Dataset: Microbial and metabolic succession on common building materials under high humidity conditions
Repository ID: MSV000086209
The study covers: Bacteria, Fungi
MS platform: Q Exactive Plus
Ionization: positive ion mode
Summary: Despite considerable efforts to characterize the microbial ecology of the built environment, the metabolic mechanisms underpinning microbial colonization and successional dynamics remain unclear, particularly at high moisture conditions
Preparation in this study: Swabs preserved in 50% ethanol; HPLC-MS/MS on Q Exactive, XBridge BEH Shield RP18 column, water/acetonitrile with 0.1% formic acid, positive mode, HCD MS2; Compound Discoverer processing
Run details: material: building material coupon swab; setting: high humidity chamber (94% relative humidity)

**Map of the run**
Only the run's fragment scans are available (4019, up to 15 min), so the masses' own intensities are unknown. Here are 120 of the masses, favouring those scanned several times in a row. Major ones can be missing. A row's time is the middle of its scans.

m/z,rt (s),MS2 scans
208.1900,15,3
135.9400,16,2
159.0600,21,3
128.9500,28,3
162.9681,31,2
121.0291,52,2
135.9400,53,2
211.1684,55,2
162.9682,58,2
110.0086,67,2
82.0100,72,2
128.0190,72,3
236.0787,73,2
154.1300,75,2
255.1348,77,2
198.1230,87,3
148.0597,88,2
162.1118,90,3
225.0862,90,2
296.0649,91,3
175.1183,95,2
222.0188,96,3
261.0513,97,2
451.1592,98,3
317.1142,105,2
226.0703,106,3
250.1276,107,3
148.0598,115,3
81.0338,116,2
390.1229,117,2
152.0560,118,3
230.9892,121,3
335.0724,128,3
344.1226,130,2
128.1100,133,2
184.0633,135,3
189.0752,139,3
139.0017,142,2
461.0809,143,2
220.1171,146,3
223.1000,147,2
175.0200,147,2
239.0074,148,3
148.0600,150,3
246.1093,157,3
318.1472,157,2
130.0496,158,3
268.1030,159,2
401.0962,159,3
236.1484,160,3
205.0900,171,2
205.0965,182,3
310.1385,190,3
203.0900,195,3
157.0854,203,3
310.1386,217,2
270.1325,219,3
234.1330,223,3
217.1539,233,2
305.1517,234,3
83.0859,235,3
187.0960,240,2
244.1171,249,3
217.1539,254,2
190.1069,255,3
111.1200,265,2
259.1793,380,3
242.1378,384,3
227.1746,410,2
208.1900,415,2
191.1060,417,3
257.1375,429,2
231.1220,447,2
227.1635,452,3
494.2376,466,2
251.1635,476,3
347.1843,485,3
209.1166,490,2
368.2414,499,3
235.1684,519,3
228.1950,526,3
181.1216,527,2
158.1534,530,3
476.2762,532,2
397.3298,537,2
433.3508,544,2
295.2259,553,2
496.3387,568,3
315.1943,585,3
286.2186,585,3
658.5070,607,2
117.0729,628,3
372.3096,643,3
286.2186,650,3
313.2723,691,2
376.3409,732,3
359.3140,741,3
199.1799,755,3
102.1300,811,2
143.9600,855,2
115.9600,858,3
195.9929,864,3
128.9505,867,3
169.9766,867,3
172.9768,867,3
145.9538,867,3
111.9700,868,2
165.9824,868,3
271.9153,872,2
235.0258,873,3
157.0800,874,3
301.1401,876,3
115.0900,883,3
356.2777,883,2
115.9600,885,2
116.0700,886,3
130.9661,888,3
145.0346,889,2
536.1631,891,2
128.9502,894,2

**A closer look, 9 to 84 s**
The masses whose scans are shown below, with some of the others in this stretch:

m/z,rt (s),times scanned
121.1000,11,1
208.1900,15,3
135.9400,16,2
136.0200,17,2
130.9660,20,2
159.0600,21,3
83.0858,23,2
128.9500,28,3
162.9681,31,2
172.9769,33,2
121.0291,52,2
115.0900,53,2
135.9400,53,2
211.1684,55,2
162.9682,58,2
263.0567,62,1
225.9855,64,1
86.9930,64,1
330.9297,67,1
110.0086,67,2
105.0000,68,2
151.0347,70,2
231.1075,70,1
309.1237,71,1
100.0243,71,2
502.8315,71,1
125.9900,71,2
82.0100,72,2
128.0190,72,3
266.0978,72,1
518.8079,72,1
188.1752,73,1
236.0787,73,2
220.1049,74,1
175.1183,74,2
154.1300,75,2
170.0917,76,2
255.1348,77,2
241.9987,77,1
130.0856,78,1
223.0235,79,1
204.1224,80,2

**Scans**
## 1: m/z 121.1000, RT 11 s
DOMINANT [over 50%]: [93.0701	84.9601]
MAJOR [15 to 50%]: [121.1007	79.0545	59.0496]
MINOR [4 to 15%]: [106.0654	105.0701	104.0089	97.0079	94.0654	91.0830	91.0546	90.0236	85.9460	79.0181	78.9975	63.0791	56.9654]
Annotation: Neutral losses: C2H4 to 93.0701, C3H6 to 79.0545. Small ions: 105.0701 C8H9+, 93.0701 C7H9+, 91.0546 C7H7+, 79.0545 C6H7+.

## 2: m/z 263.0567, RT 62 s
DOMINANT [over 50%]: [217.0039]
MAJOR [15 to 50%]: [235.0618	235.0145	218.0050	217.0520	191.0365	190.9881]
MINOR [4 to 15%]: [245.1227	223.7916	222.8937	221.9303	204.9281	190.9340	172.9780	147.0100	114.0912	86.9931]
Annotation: Best ion formula, uncertain: C13H12ClN2O2+. Estimated probability 0.51.
Annotated peaks: m/z 191.0365 C10H8ClN2+ (C3H4O2 lost); m/z 217.0039 C12H6ClO2+ (CH6N2 lost); m/z 217.0520 C12H10ClN2+ (CH2O2 lost)

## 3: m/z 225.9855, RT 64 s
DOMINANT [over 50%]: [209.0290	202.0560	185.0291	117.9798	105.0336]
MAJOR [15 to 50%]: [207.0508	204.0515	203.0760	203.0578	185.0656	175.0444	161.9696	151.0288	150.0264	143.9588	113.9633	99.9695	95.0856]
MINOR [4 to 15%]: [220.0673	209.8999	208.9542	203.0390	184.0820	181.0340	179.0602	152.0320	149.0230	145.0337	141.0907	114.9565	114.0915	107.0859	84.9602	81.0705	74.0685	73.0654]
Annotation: Likely iron adduct ion: FeC7H10N2OS+. A better scan would help confirm this. Estimated probability 0.76.

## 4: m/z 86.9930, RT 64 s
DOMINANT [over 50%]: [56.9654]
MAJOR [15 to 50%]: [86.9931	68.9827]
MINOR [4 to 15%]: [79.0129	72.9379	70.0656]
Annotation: Reads as inorganic or metal-containing ion. Estimated probability 0.65.

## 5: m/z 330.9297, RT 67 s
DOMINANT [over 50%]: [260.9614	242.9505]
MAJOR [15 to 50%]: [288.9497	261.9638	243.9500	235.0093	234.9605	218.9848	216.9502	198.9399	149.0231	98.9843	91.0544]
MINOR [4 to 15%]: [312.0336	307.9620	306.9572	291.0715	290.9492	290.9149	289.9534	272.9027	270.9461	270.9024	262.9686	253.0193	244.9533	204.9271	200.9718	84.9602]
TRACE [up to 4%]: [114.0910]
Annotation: Reads as inorganic or metal-containing ion. Estimated probability 0.80.

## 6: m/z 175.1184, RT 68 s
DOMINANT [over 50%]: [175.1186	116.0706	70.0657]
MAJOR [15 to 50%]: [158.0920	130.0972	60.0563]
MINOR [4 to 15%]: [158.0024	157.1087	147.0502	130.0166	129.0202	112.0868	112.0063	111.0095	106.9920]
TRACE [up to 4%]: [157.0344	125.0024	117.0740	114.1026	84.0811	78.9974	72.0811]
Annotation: [M+H]+ of C6H14N4O2. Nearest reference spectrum Arginine, N=C(N)NCCCC(N)C(=O)O; the fit is partial, so an isomer is as likely.
Annotated peaks: m/z 70.0657 C4H8N+; m/z 72.0811 C4H10N+; m/z 112.0868 C5H10N3+ (CH5NO2 lost); m/z 114.1026 C5H12N3+ (CH3NO2 lost); m/z 116.0706 C5H10NO2+ (CH5N3 lost); m/z 130.0972 C5H12N3O+ (CH3NO lost); m/z 157.1087 C6H13N4O+ (H2O lost); m/z 158.0920 C6H12N3O2+ (NH3 lost); m/z 175.1186 precursor

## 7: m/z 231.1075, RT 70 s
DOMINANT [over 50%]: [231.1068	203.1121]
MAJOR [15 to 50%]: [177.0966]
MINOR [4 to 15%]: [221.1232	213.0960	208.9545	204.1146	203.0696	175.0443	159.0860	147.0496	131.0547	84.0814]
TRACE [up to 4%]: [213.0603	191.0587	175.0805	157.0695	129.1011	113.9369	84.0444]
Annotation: Neutral losses: CO to 203.1121.

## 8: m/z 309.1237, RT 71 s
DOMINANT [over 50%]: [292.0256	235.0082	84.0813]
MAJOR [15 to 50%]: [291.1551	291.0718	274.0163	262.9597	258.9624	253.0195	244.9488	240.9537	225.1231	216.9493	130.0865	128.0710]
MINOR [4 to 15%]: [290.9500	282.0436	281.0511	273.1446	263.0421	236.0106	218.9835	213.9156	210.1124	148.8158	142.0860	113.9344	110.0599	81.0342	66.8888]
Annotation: Small ions: 142.0860 C7H12NO2+, 130.0865 C6H12NO2+, 128.0710 C6H10NO2+, 110.0599 C6H8NO+, 84.0813 C5H10N+. Commonly read as 84.0813 (lysine or pipecolate immonium), though other structures fit.

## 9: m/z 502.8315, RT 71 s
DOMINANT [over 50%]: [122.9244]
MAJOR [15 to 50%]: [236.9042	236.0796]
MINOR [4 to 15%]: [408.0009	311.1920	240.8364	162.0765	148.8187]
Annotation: Reads as inorganic or metal-containing ion. Estimated probability 0.80.

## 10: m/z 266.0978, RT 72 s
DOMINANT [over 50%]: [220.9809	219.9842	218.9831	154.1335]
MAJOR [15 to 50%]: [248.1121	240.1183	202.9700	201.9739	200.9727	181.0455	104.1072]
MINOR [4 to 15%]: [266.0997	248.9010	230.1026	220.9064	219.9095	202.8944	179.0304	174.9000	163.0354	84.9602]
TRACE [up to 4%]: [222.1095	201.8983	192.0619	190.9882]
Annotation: Unknown.

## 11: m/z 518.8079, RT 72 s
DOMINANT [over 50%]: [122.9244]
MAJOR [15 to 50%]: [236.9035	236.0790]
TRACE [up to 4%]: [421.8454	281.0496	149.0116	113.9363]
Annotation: Reads as inorganic or metal-containing ion. Estimated probability 0.80.

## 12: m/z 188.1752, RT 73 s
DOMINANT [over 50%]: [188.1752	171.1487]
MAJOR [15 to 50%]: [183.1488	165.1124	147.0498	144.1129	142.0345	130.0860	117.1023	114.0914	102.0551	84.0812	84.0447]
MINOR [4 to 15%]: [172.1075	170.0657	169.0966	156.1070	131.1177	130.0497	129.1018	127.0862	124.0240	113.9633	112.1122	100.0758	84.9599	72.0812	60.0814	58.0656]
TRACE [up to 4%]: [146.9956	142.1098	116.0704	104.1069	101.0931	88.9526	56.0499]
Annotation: Ion C9H22N3O+, likely [M+H]+ of C9H21N3O; structure open. Estimated probability 0.77.
Annotated peaks: m/z 56.0499 C3H6N+; m/z 58.0656 C3H8N+; m/z 60.0814 C3H10N+; m/z 72.0812 C4H10N+; m/z 84.0447 C4H6NO+; m/z 84.0812 C5H10N+; m/z 100.0758 C5H10NO+ (C4H12N2 lost); m/z 112.1122 C7H14N+ (C2H8N2O lost); m/z 114.0914 C6H12NO+ (C3H10N2 lost); m/z 117.1023 C5H13N2O+ (C4H9N lost); m/z 129.1018 C6H13N2O+ (C3H9N lost); m/z 131.1177 C6H15N2O+ (C3H7N lost); m/z 144.1129 C6H14N3O+ (C3H8 lost); m/z 171.1487 C9H19N2O+ (NH3 lost); m/z 188.1752 precursor

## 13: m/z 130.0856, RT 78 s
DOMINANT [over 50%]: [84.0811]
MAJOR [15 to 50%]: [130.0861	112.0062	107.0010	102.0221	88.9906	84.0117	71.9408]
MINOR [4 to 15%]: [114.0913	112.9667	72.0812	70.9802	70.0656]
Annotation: Ion C6H12NO2+, likely [M+H]+ of C6H11NO2; structure open.

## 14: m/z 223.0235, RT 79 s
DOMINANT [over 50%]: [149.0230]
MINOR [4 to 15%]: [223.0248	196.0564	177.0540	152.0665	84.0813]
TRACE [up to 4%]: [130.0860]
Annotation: Neutral losses: C2H2O3 to 149.0230. Ranked ion formulas (unconfirmed): C10H7O6+, score 0.19.

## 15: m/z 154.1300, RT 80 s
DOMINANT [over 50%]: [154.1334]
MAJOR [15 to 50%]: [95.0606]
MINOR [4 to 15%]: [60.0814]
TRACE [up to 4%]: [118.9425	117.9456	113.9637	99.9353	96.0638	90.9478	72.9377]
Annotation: No annotation.

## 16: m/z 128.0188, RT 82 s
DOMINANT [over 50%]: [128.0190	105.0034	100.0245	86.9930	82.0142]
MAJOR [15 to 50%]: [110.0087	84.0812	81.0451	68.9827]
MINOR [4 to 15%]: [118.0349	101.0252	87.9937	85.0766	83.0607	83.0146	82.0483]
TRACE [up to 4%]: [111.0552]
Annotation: Likely magnesium adduct ion: MgC3H6NO3+. Estimated probability 0.73.

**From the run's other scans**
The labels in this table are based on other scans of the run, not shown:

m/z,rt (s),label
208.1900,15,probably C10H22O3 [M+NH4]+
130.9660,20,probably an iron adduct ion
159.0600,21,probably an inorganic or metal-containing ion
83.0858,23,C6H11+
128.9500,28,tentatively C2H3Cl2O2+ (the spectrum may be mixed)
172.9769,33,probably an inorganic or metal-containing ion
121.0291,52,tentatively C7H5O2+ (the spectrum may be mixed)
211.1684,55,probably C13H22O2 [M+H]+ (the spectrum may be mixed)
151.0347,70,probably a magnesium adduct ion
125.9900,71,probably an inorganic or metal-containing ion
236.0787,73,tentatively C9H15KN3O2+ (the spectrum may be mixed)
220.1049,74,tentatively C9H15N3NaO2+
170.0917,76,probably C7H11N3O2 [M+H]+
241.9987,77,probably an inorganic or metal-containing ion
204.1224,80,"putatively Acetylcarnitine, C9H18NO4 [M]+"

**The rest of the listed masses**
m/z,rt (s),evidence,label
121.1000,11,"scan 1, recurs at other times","unassigned (perhaps background, or a peak's tail)"
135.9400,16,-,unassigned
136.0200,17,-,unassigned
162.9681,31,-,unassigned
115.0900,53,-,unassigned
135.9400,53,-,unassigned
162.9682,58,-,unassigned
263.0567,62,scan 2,tentatively C13H12ClN2O2+
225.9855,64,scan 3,probably an iron adduct ion
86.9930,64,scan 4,probably an inorganic or metal-containing ion
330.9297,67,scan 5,probably an inorganic or metal-containing ion
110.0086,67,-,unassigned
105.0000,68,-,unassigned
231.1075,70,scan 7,unassigned
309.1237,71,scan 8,unassigned
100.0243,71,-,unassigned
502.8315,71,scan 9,probably an inorganic or metal-containing ion
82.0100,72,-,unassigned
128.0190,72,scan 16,probably a magnesium adduct ion
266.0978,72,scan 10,unassigned
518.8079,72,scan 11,probably an inorganic or metal-containing ion
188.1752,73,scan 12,probably C9H21N3O [M+H]+
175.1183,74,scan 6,"tentatively Arginine or an isomer, C6H14N4O2 [M+H]+"
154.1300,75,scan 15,unassigned
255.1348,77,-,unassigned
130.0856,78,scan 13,probably C6H11NO2 [M+H]+
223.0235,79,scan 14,unassigned